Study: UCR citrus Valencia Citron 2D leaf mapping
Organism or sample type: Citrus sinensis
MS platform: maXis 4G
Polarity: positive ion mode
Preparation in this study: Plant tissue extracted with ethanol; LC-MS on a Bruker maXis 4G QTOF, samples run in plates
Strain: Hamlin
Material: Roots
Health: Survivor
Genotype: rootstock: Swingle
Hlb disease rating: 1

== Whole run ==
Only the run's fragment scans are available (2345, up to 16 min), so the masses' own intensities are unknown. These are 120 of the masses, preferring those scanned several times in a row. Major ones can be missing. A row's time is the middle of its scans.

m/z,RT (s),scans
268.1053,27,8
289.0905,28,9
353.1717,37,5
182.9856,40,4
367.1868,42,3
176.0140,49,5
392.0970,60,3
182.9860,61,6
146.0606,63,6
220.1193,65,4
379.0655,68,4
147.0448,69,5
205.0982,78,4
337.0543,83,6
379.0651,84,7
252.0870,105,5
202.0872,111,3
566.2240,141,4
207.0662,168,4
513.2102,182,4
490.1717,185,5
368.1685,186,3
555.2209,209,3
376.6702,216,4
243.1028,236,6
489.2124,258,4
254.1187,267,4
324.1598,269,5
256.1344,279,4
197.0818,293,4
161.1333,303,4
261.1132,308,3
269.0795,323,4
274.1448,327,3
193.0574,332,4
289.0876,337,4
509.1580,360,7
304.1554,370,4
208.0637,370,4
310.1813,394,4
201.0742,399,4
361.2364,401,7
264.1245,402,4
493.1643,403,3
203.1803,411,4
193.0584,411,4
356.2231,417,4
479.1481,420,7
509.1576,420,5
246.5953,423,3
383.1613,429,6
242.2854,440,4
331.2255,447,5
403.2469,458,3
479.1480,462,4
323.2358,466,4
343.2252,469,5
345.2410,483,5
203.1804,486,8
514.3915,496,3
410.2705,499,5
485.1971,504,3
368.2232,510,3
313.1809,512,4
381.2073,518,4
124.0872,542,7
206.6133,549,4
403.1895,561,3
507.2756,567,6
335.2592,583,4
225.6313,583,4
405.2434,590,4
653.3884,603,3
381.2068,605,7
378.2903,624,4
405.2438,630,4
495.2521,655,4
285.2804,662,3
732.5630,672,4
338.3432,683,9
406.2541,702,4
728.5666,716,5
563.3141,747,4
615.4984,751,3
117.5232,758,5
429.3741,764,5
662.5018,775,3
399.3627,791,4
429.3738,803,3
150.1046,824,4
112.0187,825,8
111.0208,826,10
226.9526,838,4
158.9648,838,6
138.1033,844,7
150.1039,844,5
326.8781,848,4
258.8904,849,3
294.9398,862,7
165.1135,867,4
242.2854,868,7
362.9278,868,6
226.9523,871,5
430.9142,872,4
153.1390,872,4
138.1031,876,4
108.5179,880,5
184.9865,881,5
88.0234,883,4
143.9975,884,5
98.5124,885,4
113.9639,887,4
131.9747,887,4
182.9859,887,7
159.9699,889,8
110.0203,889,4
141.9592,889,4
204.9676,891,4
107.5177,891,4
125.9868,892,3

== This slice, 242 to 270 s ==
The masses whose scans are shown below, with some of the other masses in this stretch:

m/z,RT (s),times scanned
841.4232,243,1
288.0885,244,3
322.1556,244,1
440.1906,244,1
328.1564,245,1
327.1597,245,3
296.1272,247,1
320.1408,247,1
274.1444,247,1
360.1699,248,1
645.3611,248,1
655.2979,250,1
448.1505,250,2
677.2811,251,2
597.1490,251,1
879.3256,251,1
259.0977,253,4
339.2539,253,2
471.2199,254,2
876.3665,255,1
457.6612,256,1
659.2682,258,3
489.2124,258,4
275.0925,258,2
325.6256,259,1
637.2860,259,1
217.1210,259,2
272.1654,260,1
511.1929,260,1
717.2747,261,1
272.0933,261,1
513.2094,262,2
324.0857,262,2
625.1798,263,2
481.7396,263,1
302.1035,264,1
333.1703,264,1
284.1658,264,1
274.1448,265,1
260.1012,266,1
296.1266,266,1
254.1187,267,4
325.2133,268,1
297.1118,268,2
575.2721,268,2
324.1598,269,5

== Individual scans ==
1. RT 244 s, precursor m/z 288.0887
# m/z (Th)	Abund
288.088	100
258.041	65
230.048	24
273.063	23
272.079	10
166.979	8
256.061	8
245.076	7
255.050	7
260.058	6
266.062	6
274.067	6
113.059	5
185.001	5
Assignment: Likely formula C15H13NO5 ([M+H]+, ion C15H14NO5+). A better scan would help confirm this. Confidence 0.86.
Assigned peaks: 288.088 = C15H14NO5+ (precursor); 260.058 = C13H10NO5+ (loss of C2H4); 258.041 = C13H8NO5+ (loss of C2H6); 256.061 = C14H10NO4+ (loss of CH4O); 230.048 = C12H8NO4+ (loss of C3H6O)
Chance of each structure for C15H13NO5 [M+H]+: Citrusinine II, COc1c(O)cc(O)c2c(=O)c3cccc(O)c3n(C)c12 (0.22); Grandisine III, COc1c(O)ccc2c(=O)c3c(O)cc(O)cc3n(C)c12 (0.07); methyl 4,9-dimethoxyfuro[2,3-g]isoquinoline-2-carboxylate, COC(=O)c1cc2c(OC)c3cnccc3c(OC)c2o1 (0.05); 1,3,5-trihydroxy-2-methoxy-10-methylacridin-9-one, COc1c(O)cc2c(c1O)c(=O)c1cccc(O)c1n2C (0.04); other (0.62)

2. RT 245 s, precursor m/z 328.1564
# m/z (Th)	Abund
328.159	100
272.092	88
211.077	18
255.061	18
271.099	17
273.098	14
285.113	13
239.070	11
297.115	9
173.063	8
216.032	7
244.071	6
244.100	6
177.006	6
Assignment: Losses from the precursor: CH5N to 297.115. Candidate ion formulas, none certain: C19H22NO4+, score 0.18. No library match.

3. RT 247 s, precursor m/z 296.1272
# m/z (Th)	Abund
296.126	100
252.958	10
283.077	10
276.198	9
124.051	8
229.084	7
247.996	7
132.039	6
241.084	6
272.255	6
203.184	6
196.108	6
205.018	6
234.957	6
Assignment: Tentative composition C16H19NNaO3+. Another ion of the same compound would help confirm this.

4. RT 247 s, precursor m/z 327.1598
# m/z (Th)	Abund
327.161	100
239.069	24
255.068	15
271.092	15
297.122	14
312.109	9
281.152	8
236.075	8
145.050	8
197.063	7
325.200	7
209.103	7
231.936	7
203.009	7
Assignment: Tentative composition C20H23O4+.

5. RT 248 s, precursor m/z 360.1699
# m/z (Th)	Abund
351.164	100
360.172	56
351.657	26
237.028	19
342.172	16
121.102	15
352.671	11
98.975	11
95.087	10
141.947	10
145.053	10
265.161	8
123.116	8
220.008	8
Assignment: Small ions: 121.102 C9H13+, 95.087 C7H11+. Formula: undetermined. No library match.

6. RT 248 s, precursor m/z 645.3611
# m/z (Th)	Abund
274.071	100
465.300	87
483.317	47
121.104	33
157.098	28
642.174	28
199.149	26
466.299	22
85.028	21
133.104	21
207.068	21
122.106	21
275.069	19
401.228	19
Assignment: Losses from the precursor: C6H12O6 to 465.300. Formula: undetermined. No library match.

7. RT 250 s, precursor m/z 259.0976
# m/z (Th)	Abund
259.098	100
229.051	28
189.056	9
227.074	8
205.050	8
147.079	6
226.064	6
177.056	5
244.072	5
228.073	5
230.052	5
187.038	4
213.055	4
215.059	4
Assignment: Likely formula C15H14O4 ([M+H]+, ion C15H15O4+). Confidence 0.71.
Assigned peaks: 259.098 = C15H15O4+ (precursor); 229.051 = C13H9O4+ (loss of C2H6); 213.055 = C13H9O3+ (loss of C2H6O); 205.050 = C11H9O4+ (loss of C4H6); 189.056 = C11H9O3+ (loss of C4H6O); 187.038 = C11H7O3+ (loss of C4H8O); 177.056 = C10H9O3+ (loss of C5H6O)

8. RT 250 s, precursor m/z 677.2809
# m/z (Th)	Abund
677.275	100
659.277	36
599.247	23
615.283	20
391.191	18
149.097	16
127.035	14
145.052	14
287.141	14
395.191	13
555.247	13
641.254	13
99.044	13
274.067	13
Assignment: Tentative composition C32H46NaO14+. Another ion of the same compound would help confirm this. Confidence 0.52.
Assigned peaks: 677.275 = C32H46NaO14+ (precursor); 615.283 = C31H44NaO11+ (loss of CH2O3); 391.191 = C23H28NaO4+; 287.141 = C19H20NaO+; 149.097 = C10H13O+; 145.052 = C6H9O4+; 99.044 = C5H7O2+

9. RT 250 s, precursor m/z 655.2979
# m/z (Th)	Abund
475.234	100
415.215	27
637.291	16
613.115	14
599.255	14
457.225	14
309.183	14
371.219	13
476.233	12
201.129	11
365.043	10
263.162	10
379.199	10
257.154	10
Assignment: Tentative composition C32H47O14+. Confidence 0.53.
Assigned peaks: 637.291 = C32H45O13+ (loss of H2O); 475.234 = C26H35O8+ (loss of C6H12O6); 457.225 = C26H33O7+ (loss of C6H14O7); 415.215 = C24H31O6+; 379.199 = C17H31O9+; 257.154 = C17H21O2+; 201.129 = C14H17O+

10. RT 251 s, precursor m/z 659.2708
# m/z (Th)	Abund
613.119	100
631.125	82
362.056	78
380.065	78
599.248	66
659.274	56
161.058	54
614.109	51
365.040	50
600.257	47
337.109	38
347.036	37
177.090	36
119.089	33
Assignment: Losses from the precursor: C2H4O2 to 599.248. Formula: undetermined. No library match.

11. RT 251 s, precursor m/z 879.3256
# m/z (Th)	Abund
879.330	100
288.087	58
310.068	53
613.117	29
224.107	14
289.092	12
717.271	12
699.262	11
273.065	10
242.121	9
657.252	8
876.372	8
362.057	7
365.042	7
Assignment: Losses from the precursor: C6H10O5 to 717.271, C6H12O6 to 699.262. Formula: undetermined. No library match.

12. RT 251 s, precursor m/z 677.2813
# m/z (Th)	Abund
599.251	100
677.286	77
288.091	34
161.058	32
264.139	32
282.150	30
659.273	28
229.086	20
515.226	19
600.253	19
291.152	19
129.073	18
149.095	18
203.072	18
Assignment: Tentative composition C32H46NaO14+. Another ion of the same compound would help confirm this. Confidence 0.62.
Assigned peaks: 677.286 = C32H46NaO14+ (precursor); 659.273 = C32H44NaO13+ (loss of H2O); 515.226 = C26H36NaO9+ (loss of C6H10O5); 203.072 = C12H11O3+; 161.058 = C8H10NaO2+

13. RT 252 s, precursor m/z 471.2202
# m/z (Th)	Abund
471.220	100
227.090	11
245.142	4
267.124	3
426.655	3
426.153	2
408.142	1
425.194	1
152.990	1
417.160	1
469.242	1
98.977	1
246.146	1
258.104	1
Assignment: Tentative composition C21H36NaO10+. A better scan would help confirm this. Confidence 0.85.

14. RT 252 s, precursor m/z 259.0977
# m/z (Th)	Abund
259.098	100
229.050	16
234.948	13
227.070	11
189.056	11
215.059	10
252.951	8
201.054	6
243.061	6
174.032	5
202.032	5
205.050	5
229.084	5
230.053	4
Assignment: Tentative composition C15H15O4+.

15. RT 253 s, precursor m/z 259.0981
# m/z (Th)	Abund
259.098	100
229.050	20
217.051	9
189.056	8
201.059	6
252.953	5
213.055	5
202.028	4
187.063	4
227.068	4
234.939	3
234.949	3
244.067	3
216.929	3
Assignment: Likely formula C15H14O4 ([M+H]+, ion C15H15O4+). Confidence 0.70.
Assigned peaks: 259.098 = C15H15O4+ (precursor); 229.050 = C13H9O4+ (loss of C2H6); 217.051 = C12H9O4+ (loss of C3H6); 213.055 = C13H9O3+ (loss of C2H6O); 189.056 = C11H9O3+ (loss of C4H6O)

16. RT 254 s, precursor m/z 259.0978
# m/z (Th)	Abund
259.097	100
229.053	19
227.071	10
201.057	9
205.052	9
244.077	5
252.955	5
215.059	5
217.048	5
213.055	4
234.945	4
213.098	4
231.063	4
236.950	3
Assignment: Tentative composition C15H15O4+.

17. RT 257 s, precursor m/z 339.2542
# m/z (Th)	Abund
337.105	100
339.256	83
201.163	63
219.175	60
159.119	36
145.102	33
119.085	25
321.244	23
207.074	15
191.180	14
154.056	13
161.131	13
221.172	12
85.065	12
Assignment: Tentative composition C20H35O4+.

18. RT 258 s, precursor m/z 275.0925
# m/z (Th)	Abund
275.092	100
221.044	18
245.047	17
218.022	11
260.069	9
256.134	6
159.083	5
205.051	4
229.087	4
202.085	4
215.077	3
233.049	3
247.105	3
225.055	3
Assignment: Tentative composition C15H15O5+. Confidence 0.64.
Assigned peaks: 275.092 = C15H15O5+ (precursor); 245.047 = C13H9O5+ (loss of C2H6); 229.087 = C14H13O3+ (loss of CH2O2); 225.055 = C14H9O3+; 221.044 = C11H9O5+ (loss of C4H6); 205.051 = C11H9O4+ (loss of C4H6O)
Chance of each structure for C15H14O5 [M+H]+: Ptaerochromenol, CC1(C)C=Cc2c(cc(O)c3c(=O)cc(CO)oc23)O1 (0.14); 2-(2,3,6-trimethoxyphenyl)cyclohexa-2,5-diene-1,4-dione, COc1ccc(OC)c(C2=CC(=O)C=CC2=O)c1OC (0.03); other (0.83)

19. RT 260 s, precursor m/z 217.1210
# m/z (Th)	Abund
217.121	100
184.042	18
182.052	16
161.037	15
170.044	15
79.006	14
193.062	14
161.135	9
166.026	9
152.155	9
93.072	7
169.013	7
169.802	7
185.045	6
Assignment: Composition C12H18NaO2+; not identified further. Another ion of the same compound would help confirm this.

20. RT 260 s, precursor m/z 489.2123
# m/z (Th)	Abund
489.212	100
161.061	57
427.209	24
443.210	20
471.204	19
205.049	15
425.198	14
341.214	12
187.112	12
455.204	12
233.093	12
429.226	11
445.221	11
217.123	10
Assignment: Tentative composition C26H33O9+. Confidence 0.65.
Assigned peaks: 489.212 = C26H33O9+ (precursor); 471.204 = C26H31O8+ (loss of H2O); 445.221 = C25H33O7+ (loss of CO2); 443.210 = C25H31O7+ (loss of CH2O2); 425.198 = C25H29O6+ (loss of CH2O2 + H2O); 341.214 = C22H29O3+ (loss of C4H4O6); 217.123 = C14H17O2+; 205.049 = C11H9O4+; 187.112 = C13H15O+; 161.061 = C10H9O2+
Chance of each structure for C26H32O9 [M+H]+: Limonoate A-ring-lactone, CC1(C)OC2CC(=O)OCC23C1CC(=O)C1(C)C3CCC(C)(C(O)c2ccoc2)C12OC2C(=O)O (0.20); isolimonoic acid, CC1(C)OCC2(C(O)CC(=O)O)C1CC(=O)C1(C)C2CCC2(C)C(c3ccoc3)OC(=O)C3OC321 (0.09); Ichangin, CC(C)(O)C1CC(=O)C2(C)C(CCC3(C)C(c4ccoc4)OC(=O)C4OC432)C12COC(=O)CC2O (0.06); other (0.65)

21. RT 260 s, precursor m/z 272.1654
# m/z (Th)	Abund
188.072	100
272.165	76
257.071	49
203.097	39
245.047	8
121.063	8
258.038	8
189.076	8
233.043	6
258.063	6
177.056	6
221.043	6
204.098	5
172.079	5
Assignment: Likely formula C17H21NO2 ([M+H]+, ion C17H22NO2+). A better scan would help confirm this. Confidence 0.83.
Assigned peaks: 272.165 = C17H22NO2+ (precursor); 188.072 = C11H10NO2+ (loss of C6H12)
Chance of each structure for C17H21NO2 [M+H]+: COc1cccc2c(=O)cc(CCC=C(C)C)n(C)c12 (in silico) (0.17); other (0.83)

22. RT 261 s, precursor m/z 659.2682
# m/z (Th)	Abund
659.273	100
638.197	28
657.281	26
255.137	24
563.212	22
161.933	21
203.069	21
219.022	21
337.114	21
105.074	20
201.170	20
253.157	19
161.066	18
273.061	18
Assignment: Likely formula C32H44O13 ([M+Na]+, ion C32H44NaO13+). Another ion of the same compound would help confirm this. Confidence 0.78.
Assigned peaks: 659.273 = C32H44NaO13+ (precursor); 253.157 = C16H22NaO+

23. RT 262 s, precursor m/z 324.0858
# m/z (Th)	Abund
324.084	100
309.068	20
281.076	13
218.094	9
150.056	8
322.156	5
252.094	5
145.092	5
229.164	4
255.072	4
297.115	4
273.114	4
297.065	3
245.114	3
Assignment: Composition C16H15NNaO5+; not identified further. Another ion of the same compound would help confirm this.

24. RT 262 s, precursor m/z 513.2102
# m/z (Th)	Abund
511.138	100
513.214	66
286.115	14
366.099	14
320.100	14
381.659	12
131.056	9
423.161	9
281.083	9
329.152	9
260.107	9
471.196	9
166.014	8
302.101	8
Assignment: Tentative composition C26H34NaO9+. Another ion of the same compound would help confirm this.

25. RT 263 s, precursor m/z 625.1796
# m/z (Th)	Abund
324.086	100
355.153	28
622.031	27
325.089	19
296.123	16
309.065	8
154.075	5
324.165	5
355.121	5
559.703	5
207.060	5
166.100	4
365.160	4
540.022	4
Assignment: Composition C32H30N2NaO10+; not identified further. A better scan would help confirm this. Confidence 0.96.

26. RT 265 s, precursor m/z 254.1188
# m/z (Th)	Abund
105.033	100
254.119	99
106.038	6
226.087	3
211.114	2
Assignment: Tentative composition C16H16NO2+. Confidence 0.66.
Assigned peaks: 254.119 = C16H16NO2+ (precursor); 105.033 = C7H5O+ (loss of C9H11NO)

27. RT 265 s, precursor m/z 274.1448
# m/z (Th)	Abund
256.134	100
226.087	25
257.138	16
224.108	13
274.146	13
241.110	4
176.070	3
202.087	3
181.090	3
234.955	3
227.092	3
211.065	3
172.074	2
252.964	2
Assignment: Likely formula C16H19NO3 ([M+H]+, ion C16H20NO3+). Confidence 0.99.
Assigned peaks: 274.146 = C16H20NO3+ (precursor); 256.134 = C16H18NO2+ (loss of H2O); 226.087 = C14H12NO2+; 224.108 = C15H14NO+
Chance of each structure for C16H19NO3 [M+H]+: COc1c(C=CC(C)(C)O)c(=O)n(C)c2ccccc12 (0.45); other (0.55)

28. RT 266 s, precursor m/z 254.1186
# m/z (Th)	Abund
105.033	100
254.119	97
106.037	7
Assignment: Composition C16H16NO2+; not identified further. Confidence 0.98.
Assigned peaks: 254.119 = C16H16NO2+ (precursor); 105.033 = C7H5O+ (loss of C9H11NO)

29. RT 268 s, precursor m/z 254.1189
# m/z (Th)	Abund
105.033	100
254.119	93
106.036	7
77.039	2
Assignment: Composition C16H16NO2+; not identified further. Confidence 0.98.
Assigned peaks: 254.119 = C16H16NO2+ (precursor); 105.033 = C7H5O+ (loss of C9H11NO)

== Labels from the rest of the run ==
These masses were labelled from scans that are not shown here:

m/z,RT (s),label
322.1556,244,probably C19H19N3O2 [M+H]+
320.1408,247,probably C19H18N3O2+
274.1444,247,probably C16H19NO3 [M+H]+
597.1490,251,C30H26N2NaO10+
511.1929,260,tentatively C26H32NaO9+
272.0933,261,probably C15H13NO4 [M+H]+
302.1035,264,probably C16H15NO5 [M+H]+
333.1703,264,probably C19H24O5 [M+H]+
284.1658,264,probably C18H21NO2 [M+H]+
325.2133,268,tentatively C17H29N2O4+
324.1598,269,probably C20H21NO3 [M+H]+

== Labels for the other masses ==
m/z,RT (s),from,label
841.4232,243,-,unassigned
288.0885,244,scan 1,probably C15H13NO5 [M+H]+
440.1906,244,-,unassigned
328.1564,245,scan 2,unassigned
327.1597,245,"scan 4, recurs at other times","tentatively C20H23O4+ (perhaps background, or a peak's tail)"
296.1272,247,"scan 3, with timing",probably [M+Na]+ of the molecule that gives 274.1444 (C16H19NO3)
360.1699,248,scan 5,unassigned
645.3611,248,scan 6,unassigned
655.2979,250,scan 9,tentatively C32H47O14+
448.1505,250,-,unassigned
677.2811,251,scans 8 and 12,tentatively C32H46NaO14+
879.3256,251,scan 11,unassigned
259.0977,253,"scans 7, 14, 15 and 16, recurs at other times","probably C15H14O4 [M+H]+ (perhaps background, or a peak's tail)"
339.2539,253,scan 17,tentatively C20H35O4+
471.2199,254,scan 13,tentatively C21H36NaO10+
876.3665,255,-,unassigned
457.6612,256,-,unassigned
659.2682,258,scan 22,probably C32H44O13 [M+Na]+
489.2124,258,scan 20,tentatively C26H33O9+
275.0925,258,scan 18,tentatively C15H15O5+
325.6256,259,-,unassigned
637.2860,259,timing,probably [M+H]+ of the molecule that gives 659.2682 (C32H44O13)
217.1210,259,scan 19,probably C12H18NaO2+
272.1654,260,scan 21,probably C17H21NO2 [M+H]+
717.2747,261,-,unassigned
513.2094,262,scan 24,tentatively C26H34NaO9+
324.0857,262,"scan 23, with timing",probably [M+Na]+ of the molecule that gives 302.1035 (C16H15NO5)
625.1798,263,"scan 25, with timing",probably [2M+Na]+ of the molecule that gives 302.1035 (C16H15NO5)
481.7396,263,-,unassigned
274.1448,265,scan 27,probably C16H19NO3 [M+H]+
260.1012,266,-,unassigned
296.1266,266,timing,probably [M+Na]+ of the molecule that gives 274.1448 (C16H19NO3)
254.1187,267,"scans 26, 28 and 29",tentatively C16H16NO2+
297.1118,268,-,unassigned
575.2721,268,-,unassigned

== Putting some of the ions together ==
- At 247 s, 2 masses probably come from one molecule, C16H19NO3: 274.1444 [M+H]+ and 296.1272 [M+Na]+.
- At 258 s, 2 masses probably come from one molecule, C32H44O13: 659.2682 [M+Na]+ and 637.2860 [M+H]+.
- At 264 s, 3 masses probably come from one molecule, C16H15NO5: 302.1035 [M+H]+, 324.0857 [M+Na]+ and 625.1798 [2M+Na]+.
- At 265 s, 2 masses probably come from one molecule, C16H19NO3: 274.1448 [M+H]+ and 296.1266 [M+Na]+.